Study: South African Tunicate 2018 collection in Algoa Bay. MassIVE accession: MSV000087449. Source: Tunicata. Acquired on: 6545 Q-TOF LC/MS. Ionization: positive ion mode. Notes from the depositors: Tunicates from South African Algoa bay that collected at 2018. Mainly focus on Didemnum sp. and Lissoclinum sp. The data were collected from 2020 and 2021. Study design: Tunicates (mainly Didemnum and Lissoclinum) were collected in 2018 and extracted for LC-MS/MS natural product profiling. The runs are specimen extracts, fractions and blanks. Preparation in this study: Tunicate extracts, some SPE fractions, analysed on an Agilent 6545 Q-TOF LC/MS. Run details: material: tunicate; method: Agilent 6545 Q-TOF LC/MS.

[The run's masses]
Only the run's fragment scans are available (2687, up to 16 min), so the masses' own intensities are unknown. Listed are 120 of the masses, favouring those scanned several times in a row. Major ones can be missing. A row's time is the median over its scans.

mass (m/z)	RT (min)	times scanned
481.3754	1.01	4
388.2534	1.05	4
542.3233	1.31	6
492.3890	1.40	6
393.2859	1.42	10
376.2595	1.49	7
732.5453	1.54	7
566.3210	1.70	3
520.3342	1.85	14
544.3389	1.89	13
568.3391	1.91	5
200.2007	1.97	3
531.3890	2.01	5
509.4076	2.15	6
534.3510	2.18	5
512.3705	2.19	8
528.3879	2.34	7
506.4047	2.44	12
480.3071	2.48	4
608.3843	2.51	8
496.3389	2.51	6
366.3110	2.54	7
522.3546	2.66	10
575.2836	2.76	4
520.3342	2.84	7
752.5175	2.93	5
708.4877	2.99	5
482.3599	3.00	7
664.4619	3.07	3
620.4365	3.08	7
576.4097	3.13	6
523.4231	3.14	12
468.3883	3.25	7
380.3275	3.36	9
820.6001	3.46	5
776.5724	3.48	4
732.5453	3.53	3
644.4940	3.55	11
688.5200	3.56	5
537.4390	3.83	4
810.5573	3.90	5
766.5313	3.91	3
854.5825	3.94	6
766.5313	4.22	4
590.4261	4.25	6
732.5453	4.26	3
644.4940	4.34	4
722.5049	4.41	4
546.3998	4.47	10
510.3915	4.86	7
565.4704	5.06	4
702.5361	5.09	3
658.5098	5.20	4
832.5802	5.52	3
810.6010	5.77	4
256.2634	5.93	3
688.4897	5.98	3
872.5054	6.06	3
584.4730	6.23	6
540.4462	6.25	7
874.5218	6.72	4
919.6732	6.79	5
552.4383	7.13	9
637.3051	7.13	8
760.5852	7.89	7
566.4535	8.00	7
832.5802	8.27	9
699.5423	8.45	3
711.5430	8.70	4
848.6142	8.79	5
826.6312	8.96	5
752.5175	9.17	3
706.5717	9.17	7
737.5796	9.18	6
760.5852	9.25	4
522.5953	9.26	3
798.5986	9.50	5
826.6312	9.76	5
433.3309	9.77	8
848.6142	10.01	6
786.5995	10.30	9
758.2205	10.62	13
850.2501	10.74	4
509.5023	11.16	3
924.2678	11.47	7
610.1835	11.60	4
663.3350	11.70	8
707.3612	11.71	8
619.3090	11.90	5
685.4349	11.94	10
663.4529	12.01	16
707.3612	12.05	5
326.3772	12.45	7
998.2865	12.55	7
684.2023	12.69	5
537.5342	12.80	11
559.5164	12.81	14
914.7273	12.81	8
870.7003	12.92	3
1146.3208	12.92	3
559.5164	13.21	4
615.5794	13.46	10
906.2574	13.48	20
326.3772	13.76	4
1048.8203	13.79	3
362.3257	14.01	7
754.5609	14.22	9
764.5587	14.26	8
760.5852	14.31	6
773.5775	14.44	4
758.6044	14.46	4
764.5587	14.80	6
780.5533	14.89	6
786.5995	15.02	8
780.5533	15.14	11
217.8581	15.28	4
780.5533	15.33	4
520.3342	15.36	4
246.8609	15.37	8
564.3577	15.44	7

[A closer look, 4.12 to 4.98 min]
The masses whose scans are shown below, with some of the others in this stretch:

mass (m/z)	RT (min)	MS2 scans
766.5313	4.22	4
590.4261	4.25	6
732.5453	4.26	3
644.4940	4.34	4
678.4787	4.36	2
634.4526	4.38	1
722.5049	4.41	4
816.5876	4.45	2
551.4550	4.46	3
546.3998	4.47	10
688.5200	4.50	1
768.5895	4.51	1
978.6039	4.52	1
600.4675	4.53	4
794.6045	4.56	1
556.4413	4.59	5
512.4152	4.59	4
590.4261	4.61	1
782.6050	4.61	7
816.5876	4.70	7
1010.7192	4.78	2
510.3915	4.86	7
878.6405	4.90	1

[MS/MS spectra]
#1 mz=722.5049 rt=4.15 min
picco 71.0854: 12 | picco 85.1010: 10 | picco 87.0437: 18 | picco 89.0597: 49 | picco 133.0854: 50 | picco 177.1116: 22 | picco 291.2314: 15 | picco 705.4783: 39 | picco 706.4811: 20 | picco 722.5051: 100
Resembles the [M+NH4]+ spectrum of Nonoxynol-9 (CCCCCCCCCc1ccc(OCCOCCOCCOCCOCCOCCOCCOCCOCCO)cc1, m/z 634.4525); the precursor differs by +C4H8O2. So [M+NH4]+ of C37H68O12. The formula is firmer than the structure.
Assigned peaks:
m/z 71.0854 C5H11+
m/z 85.1010 C6H13+
m/z 87.0437 C4H7O2+
m/z 89.0597 C4H9O2+
m/z 133.0854 C6H13O3+
m/z 177.1116 C8H17O4+
m/z 291.2314 C19H31O2+
m/z 705.4783 C37H69O12+ (loss of NH3)
m/z 722.5051 C37H72NO12+ (precursor)

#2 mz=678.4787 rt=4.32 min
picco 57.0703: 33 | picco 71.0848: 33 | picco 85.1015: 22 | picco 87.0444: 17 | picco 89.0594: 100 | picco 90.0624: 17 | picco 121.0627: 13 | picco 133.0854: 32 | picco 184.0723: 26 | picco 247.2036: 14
Likely formula C35H64O11 ([M+NH4]+, ion C35H68NO11+). Estimated probability 0.93.
Assigned peaks:
m/z 57.0703 C4H9+
m/z 71.0848 C5H11+
m/z 85.1015 C6H13+
m/z 87.0444 C4H7O2+
m/z 89.0594 C4H9O2+
m/z 133.0854 C6H13O3+
Structure candidates for C35H64O11 [M+NH4]+, most likely first:
CCCCCCCCCc1ccc(OCCOCCOCCOCCOCCOCCOCCOCCOCCOCCO)cc1 (29%)
CCCCCCC(C)(C)c1ccc(OCCOCCOCCOCCOCCOCCOCCOCCOCCOCCO)cc1 (14%)
CC(C)C(C)CC(C)(C)c1ccc(OCCOCCOCCOCCOCCOCCOCCOCCOCCOCCO)cc1 (6%)
CC(C)CCCCCCc1ccc(OCCOCCOCCOCCOCCOCCOCCOCCOCCOCCO)cc1 (3%)
none of these (48%)

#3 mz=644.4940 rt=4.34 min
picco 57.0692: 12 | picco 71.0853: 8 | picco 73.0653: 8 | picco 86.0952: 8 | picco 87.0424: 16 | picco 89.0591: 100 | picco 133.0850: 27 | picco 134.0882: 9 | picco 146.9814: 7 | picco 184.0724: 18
[M+NH4]+ of C32H66O11; a weak lead is CCCCCCCCCCCCOCCOCCOCCOCCOCCOCCOCCOCCOCCOCCO or something close to it. Estimated probability 0.69.
Assigned peaks:
m/z 57.0692 C4H9+
m/z 71.0853 C5H11+
m/z 73.0653 C4H9O+
m/z 89.0591 C4H9O2+
m/z 133.0850 C6H13O3+

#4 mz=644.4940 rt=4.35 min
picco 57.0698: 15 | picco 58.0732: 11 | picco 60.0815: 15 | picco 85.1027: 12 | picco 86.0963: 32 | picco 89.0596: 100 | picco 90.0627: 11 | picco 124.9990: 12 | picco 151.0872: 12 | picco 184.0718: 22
Ion formula probably C32H70NO11+. Estimated probability 0.74. Class: Organooxygen compounds.
Assigned peaks:
m/z 57.0698 C4H9+
m/z 89.0596 C4H9O2+

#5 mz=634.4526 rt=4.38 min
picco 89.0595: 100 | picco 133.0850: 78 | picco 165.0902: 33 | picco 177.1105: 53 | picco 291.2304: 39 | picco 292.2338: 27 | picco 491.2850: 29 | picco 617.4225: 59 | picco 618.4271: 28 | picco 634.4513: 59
Ion formula C33H64NO10+; adduct and structure open. Estimated probability 1.00.
Assigned peaks:
m/z 89.0595 C4H9O2+
m/z 133.0850 C6H13O3+
m/z 165.0902 C10H13O2+
m/z 291.2304 C19H31O2+
m/z 491.2850 C24H43O10+
m/z 617.4225 C33H61O10+ (loss of NH3)
m/z 634.4513 C33H64NO10+ (precursor)

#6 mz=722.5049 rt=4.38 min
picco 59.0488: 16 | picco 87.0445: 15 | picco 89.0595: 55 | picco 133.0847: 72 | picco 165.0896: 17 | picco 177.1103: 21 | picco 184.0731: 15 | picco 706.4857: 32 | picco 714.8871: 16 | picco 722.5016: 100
Ion formula C37H72NO12+; adduct and structure open. A better scan would help confirm this.

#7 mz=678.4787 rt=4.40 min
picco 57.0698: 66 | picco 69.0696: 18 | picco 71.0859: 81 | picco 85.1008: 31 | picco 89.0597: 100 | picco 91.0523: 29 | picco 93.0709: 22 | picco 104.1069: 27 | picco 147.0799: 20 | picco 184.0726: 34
By mass alone: 104.1069 C5H14NO+, 89.0597 C4H9O2+, 85.1008 C6H13+, 71.0859 C5H11+, 69.0696 C5H9+, 57.0698 C4H9+. Possible markers: 104.1069 (choline), 89.0597 (polyethylene glycol unit).

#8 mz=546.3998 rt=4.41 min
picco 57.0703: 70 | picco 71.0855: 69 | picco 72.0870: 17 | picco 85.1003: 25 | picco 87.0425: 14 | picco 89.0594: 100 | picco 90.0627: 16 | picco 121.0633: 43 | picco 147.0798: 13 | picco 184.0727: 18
Ion formula probably C29H56NO8+. Estimated probability 0.72.
Assigned peaks:
m/z 57.0703 C4H9+
m/z 71.0855 C5H11+
m/z 85.1003 C6H13+
m/z 147.0798 C10H11O+

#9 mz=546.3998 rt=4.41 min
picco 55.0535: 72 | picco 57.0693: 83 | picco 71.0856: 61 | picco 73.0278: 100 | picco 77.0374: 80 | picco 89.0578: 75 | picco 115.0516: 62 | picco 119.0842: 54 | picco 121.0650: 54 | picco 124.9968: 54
Ion formula C29H56NO8+; adduct and structure open. A better scan would help confirm this.

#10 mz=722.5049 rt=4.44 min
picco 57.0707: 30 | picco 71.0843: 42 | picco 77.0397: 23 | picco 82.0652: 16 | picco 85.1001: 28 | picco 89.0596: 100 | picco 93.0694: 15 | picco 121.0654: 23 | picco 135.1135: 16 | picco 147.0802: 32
Tentatively CCCCCCCCCc1ccc(OCCOCCOCCOCCOCCOCCOCCOCCOCCOCCOCCO)cc1 (C37H68O12, [M+NH4]+). Estimated probability 0.51.
Assigned peaks:
m/z 57.0707 C4H9+
m/z 89.0596 C4H9O2+
m/z 93.0694 C7H9+
m/z 121.0654 C8H9O+
m/z 147.0802 C10H11O+
Structure candidates for C37H68O12 [M+NH4]+, most likely first:
CCCCCCCCCc1ccc(OCCOCCOCCOCCOCCOCCOCCOCCOCCOCCOCCO)cc1 (51%)
CCCCCCC(C)(C)c1ccc(OCCOCCOCCOCCOCCOCCOCCOCCOCCOCCOCCO)cc1 (4%)
none of these (45%)

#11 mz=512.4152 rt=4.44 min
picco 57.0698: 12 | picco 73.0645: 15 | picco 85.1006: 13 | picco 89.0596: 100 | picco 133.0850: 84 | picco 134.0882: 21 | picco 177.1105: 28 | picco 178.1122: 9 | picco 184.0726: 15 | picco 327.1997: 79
Likely formula C26H54O8 ([M+NH4]+, ion C26H58NO8+). Estimated probability 0.89. Class: Organooxygen compounds.
Assigned peaks:
m/z 57.0698 C4H9+
m/z 73.0645 C4H9O+
m/z 85.1006 C6H13+
m/z 89.0596 C4H9O2+
m/z 133.0850 C6H13O3+
m/z 327.1997 C14H31O8+
Structure candidates for C26H54O8 [M+NH4]+, most likely first:
Dodecylheptaglycol, CCCCCCCCCCCCOCCOCCOCCOCCOCCOCCOCCO (28%)
CCCCCCCCCCC(C)OCCOCCOCCOCCOCCOCCOCCO (in silico) (5%)
none of these (67%)

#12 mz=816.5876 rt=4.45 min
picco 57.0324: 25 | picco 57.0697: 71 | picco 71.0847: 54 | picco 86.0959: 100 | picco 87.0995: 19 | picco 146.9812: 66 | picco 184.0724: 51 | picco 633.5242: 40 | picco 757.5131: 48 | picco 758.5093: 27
A weak lead: PC O-38:5, C46H84NO7P, [M+Na]+. Estimated probability 0.57.
Assigned peaks:
m/z 57.0697 C4H9+
m/z 71.0847 C5H11+
m/z 86.0959 C5H12N+
m/z 146.9812 C2H5NaO4P+
m/z 757.5131 C43H75NaO7P+ (loss of C3H9N)
m/z 758.5093 C42H74NNaO7P+ (loss of C4H10)

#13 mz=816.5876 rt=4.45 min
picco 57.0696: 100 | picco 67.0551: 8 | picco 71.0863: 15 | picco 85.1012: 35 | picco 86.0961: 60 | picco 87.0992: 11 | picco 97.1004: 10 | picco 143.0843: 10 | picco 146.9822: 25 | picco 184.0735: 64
Ion formula probably C46H84NNaO7P+. Estimated probability 0.61.
Assigned peaks:
m/z 57.0696 C4H9+
m/z 67.0551 C5H7+
m/z 71.0863 C5H11+
m/z 85.1012 C6H13+
m/z 86.0961 C5H12N+
m/z 97.1004 C7H13+
m/z 146.9822 C2H5NaO4P+

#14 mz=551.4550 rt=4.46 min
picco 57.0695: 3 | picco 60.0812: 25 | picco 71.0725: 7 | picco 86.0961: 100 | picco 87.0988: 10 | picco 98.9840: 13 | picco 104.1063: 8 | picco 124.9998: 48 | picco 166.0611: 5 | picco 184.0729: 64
By mass alone: 104.1063 C5H14NO+, 86.0961 C5H12N+, 60.0812 C3H10N+.

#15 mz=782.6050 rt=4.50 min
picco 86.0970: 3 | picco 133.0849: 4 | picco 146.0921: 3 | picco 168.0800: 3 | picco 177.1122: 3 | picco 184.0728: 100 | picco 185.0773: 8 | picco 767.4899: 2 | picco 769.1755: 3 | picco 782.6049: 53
Ion formula probably C45H85NO7P+. A better scan would help confirm this. Estimated probability 0.81.

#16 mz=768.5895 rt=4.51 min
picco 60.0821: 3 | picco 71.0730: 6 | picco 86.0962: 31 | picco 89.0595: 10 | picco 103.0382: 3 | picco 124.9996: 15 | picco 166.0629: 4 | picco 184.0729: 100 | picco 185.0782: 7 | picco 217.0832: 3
Ion formula C44H83NO7P+; adduct and structure open. Estimated probability 0.96.
Assigned peaks:
m/z 86.0962 C5H12N+
m/z 124.9996 C2H6O4P+

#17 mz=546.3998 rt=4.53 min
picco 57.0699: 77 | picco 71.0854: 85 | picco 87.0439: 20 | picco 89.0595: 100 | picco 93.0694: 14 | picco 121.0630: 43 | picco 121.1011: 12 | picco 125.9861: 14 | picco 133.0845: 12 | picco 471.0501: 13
Ion formula probably C29H56NO8+. Estimated probability 0.82.
Assigned peaks:
m/z 57.0699 C4H9+
m/z 71.0854 C5H11+
m/z 87.0439 C4H7O2+
m/z 93.0694 C7H9+
m/z 121.1011 C9H13+

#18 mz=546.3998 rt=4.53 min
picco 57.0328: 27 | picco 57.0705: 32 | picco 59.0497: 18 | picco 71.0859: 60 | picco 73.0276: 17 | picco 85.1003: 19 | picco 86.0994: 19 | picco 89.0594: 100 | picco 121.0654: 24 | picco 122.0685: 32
Ion formula C29H56NO8+; adduct and structure open. A better scan would help confirm this. Estimated probability 0.95.
Assigned peaks:
m/z 57.0328 C3H5O+
m/z 57.0705 C4H9+
m/z 59.0497 C3H7O+
m/z 71.0859 C5H11+
m/z 73.0276 C3H5O2+
m/z 85.1003 C6H13+
m/z 121.0654 C8H9O+
Structure candidates for C29H52O8 [M+NH4]+, most likely first:
CCCCCCCCCc1ccc(OCCOCCOCCOCCOCCOCCOCCO)cc1 (35%)
CC(C)CCCCCCc1ccc(OCCOCCOCCOCCOCCOCCOCCO)cc1 (6%)
CCCCCCCCCc1ccccc1OCCOCCOCCOCCOCCOCCOCCO (4%)
none of these (55%)

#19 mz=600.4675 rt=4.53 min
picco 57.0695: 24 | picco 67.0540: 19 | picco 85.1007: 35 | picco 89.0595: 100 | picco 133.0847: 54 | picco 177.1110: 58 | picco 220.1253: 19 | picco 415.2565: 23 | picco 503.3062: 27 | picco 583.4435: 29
[M+NH4]+ of C30H62O10; a weak lead is Polidocanol, CCCCCCCCCCCCOCCOCCOCCOCCOCCOCCOCCOCCOCCO or something close to it. Estimated probability 0.62. Class: Organooxygen compounds.
Assigned peaks:
m/z 57.0695 C4H9+
m/z 67.0540 C5H7+
m/z 85.1007 C6H13+
m/z 89.0595 C4H9O2+
m/z 177.1110 C8H17O4+
m/z 220.1253 C17H16+•
m/z 583.4435 C30H63O10+ (loss of NH3)

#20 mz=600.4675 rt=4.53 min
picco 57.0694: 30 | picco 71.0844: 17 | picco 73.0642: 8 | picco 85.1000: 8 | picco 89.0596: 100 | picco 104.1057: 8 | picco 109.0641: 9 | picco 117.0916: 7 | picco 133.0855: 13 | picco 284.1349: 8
Likely Polidocanol, CCCCCCCCCCCCOCCOCCOCCOCCOCCOCCOCCOCCOCCO or a close isomer (C30H62O10, [M+NH4]+). Estimated probability 0.83. Class: Organooxygen compounds.
Assigned peaks:
m/z 57.0694 C4H9+
m/z 73.0642 C4H9O+
m/z 89.0596 C4H9O2+
m/z 109.0641 C7H9O+
m/z 117.0916 C6H13O2+
m/z 133.0855 C6H13O3+
m/z 284.1349 C10H22NO8+

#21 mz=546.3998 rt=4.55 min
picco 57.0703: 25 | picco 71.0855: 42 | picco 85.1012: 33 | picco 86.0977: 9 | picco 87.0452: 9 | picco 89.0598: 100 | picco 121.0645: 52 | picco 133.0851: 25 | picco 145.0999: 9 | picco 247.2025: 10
Likely formula C29H52O8 ([M+NH4]+, ion C29H56NO8+). Estimated probability 0.90. Class: Phenol ethers.
Assigned peaks:
m/z 57.0703 C4H9+
m/z 71.0855 C5H11+
m/z 85.1012 C6H13+
m/z 121.0645 C8H9O+
Structure candidates for C29H52O8 [M+NH4]+, most likely first:
CCCCCCCCCc1ccc(OCCOCCOCCOCCOCCOCCOCCO)cc1 (55%)
CCCCCCC(C)(C)c1ccc(OCCOCCOCCOCCOCCOCCOCCO)cc1 (9%)
CCC(C)CCC(CC)c1ccc(OCCOCCOCCOCCOCCOCCOCCO)cc1 (4%)
none of these (32%)

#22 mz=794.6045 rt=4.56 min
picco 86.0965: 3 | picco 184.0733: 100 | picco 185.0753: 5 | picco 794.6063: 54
[M+H]+ of PC O-38:5, C46H84NO7P (rule-based lipid annotation).

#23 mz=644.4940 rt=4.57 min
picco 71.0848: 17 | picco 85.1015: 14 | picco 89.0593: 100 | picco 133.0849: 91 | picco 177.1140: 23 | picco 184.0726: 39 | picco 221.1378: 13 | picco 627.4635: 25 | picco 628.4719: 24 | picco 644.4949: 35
By mass alone: 89.0593 C4H9O2+, 85.1015 C6H13+, 71.0848 C5H11+. Possible markers: 89.0593 (polyethylene glycol unit).

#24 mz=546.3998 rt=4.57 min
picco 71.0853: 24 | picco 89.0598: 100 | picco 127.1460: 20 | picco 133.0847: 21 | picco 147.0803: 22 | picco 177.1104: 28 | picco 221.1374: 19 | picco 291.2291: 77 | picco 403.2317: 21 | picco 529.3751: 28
Likely formula C29H52O8 ([M+NH4]+, ion C29H56NO8+). Estimated probability 0.74.
Assigned peaks:
m/z 71.0853 C5H11+
m/z 147.0803 C10H11O+
m/z 403.2317 C20H35O8+
m/z 529.3751 C29H53O8+ (loss of NH3)
Structure candidates for C29H52O8 [M+NH4]+, most likely first:
CCCCCCCCCc1ccc(OCCOCCOCCOCCOCCOCCOCCO)cc1 (38%)
CC(C)CCCCCCc1ccc(OCCOCCOCCOCCOCCOCCOCCO)cc1 (7%)
CCCCCCCCCc1ccccc1OCCOCCOCCOCCOCCOCCOCCO (4%)
none of these (51%)

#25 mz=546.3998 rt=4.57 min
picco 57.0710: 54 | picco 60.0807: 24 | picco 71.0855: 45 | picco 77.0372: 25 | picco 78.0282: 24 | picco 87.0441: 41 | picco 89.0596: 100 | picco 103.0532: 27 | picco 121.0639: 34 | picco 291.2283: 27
Ion formula probably C29H56NO8+. Estimated probability 0.67.
Assigned peaks:
m/z 71.0855 C5H11+
m/z 87.0441 C4H7O2+
m/z 103.0532 C8H7+
m/z 121.0639 C8H9O+

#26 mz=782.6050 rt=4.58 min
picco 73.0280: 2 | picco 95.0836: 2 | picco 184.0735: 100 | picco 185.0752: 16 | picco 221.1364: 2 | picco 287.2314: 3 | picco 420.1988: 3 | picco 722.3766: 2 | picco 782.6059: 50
Ion formula probably C45H85NO7P+. Estimated probability 0.85.

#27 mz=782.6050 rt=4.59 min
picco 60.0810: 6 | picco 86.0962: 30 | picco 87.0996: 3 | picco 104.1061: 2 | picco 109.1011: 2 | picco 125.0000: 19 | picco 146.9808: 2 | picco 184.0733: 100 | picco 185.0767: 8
Ion formula probably C45H85NO7P+.
Assigned peaks:
m/z 60.0810 C3H10N+
m/z 86.0962 C5H12N+
m/z 125.0000 C2H6O4P+

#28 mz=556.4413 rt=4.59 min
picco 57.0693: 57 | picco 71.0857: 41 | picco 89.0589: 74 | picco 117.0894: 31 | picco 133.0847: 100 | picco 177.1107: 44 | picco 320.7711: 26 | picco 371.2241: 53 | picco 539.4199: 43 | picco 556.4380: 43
Likely formula C28H58O9 ([M+NH4]+, ion C28H62NO9+).

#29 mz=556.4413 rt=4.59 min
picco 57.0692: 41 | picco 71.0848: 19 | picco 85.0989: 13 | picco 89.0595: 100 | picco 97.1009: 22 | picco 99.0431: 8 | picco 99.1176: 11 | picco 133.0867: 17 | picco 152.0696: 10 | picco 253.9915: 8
[M+NH4]+ of C28H58O9; a weak lead is Octaethylene glycol monododecyl ether, CCCCCCCCCCCCOCCOCCOCCOCCOCCOCCOCCOCCO or something close to it. Estimated probability 0.70. Class: Organooxygen compounds.
Assigned peaks:
m/z 57.0692 C4H9+
m/z 71.0848 C5H11+
m/z 89.0595 C4H9O2+
m/z 97.1009 C7H13+
m/z 99.0431 C5H7O2+
m/z 99.1176 C7H15+
m/z 133.0867 C6H13O3+
m/z 152.0696 C8H10NO2+

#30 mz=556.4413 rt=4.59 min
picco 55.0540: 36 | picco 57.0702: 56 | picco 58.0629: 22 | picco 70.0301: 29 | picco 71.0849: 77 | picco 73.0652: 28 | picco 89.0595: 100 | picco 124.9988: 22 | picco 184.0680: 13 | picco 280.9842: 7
[M+NH4]+ of C28H58O9; a weak lead is Octaethylene glycol monododecyl ether, CCCCCCCCCCCCOCCOCCOCCOCCOCCOCCOCCOCCO or something close to it. Estimated probability 0.69. Class: Organooxygen compounds.
Assigned peaks:
m/z 55.0540 C4H7+
m/z 57.0702 C4H9+
m/z 71.0849 C5H11+
m/z 73.0652 C4H9O+
m/z 89.0595 C4H9O2+

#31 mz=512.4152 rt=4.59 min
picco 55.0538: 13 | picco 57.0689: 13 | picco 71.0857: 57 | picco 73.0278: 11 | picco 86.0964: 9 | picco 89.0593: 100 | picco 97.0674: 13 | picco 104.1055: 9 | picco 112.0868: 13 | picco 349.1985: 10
Likely formula C26H54O8 ([M+NH4]+, ion C26H58NO8+). Estimated probability 0.74.
Assigned peaks:
m/z 55.0538 C4H7+
m/z 57.0689 C4H9+
m/z 71.0857 C5H11+
m/z 73.0278 C3H5O2+
m/z 89.0593 C4H9O2+
Structure candidates for C26H54O8 [M+NH4]+, most likely first:
Dodecylheptaglycol, CCCCCCCCCCCCOCCOCCOCCOCCOCCOCCOCCO (29%)
none of these (71%)

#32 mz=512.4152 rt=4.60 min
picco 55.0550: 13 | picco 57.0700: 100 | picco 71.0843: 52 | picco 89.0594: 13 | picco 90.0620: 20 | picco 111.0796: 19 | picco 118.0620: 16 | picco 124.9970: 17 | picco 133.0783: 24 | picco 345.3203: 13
Likely Dodecylheptaglycol, CCCCCCCCCCCCOCCOCCOCCOCCOCCOCCOCCO or a close isomer (C26H54O8, [M+NH4]+).

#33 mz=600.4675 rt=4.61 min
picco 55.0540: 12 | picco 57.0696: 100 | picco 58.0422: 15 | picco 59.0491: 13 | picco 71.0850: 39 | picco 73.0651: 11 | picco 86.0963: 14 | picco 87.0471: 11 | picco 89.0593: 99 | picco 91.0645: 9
Ion formula C30H66NO10+; adduct and structure open. Estimated probability 0.94. Class: Organooxygen compounds.
Assigned peaks:
m/z 55.0540 C4H7+
m/z 57.0696 C4H9+
m/z 59.0491 C3H7O+
m/z 71.0850 C5H11+
m/z 73.0651 C4H9O+
m/z 89.0593 C4H9O2+

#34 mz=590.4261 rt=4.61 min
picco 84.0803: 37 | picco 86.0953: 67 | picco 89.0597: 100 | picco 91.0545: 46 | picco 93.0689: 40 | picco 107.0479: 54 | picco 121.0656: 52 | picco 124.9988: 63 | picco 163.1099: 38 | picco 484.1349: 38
Ion formula C31H60NO9+; adduct and structure open. A better scan would help confirm this. Estimated probability 0.93.
Assigned peaks:
m/z 91.0545 C7H7+
m/z 93.0689 C7H9+
m/z 121.0656 C8H9O+

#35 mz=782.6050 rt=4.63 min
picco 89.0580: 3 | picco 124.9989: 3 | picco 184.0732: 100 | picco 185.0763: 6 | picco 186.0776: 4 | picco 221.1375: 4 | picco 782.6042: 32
Ion formula probably C45H85NO7P+. Estimated probability 0.85.

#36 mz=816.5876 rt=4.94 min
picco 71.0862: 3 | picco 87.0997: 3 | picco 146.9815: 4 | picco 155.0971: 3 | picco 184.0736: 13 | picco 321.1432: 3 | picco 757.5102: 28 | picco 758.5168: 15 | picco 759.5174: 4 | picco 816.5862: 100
Ion formula probably C46H84NNaO7P+. Estimated probability 0.66.
Assigned peaks:
m/z 71.0862 C5H11+
m/z 146.9815 C2H5NaO4P+
m/z 321.1432 C12H27NaO6P+
m/z 757.5102 C43H75NaO7P+ (loss of C3H9N)
m/z 816.5862 C46H84NNaO7P+ (precursor)

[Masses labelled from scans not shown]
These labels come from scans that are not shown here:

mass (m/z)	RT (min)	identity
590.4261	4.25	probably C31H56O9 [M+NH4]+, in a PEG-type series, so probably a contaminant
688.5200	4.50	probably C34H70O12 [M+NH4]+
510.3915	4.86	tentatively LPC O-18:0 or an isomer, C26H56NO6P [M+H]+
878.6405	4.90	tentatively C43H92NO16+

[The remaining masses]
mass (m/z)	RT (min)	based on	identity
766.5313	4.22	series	probably a PEG-type polymer or detergent, one of a series 44.026 Da apart in neutral mass
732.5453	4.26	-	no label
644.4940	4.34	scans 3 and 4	tentatively CCCCCCCCCCCCOCCOCCOCCOCCOCCOCCOCCOCCOCCOCCO or an isomer, C32H66O11 [M+NH4]+, usually a lab contaminant
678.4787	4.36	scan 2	probably C35H64O11 [M+NH4]+, in a PEG-type series, so probably a contaminant
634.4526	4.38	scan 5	C33H64NO10+, in a PEG-type series, so probably a contaminant
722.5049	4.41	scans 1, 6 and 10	tentatively CCCCCCCCCc1ccc(OCCOCCOCCOCCOCCOCCOCCOCCOCCOCCOCCO)cc1, C37H68O12 [M+NH4]+, usually a lab contaminant
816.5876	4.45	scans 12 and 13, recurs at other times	tentatively PC O-38:5, C46H84NO7P [M+Na]+ (perhaps background, or a peak's tail)
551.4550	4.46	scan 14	no label
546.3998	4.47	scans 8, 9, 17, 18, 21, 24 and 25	probably C29H52O8 [M+NH4]+, in a PEG-type series, so probably a contaminant
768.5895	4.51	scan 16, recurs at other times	C44H83NO7P+ (perhaps background, or a peak's tail)
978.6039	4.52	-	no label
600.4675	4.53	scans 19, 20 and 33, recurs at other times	likely Polidocanol or an isomer, C30H62O10 [M+NH4]+, usually a lab contaminant (perhaps background, or a peak's tail)
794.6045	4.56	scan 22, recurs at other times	PC O-38:5, C46H84NO7P [M+H]+ (perhaps background, or a peak's tail)
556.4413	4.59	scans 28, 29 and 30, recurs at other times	tentatively Octaethylene glycol monododecyl ether or an isomer, C28H58O9 [M+NH4]+, usually a lab contaminant (perhaps background, or a peak's tail)
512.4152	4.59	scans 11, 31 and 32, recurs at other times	likely Dodecylheptaglycol or an isomer, C26H54O8 [M+NH4]+, usually a lab contaminant (perhaps background, or a peak's tail)
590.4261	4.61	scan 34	probably C31H60NO9+, in a PEG-type series, so probably a contaminant
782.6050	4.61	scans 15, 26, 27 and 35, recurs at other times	tentatively C45H85NO7P+ (perhaps background, or a peak's tail)
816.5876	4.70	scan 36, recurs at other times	tentatively C46H84NNaO7P+ (perhaps background, or a peak's tail)
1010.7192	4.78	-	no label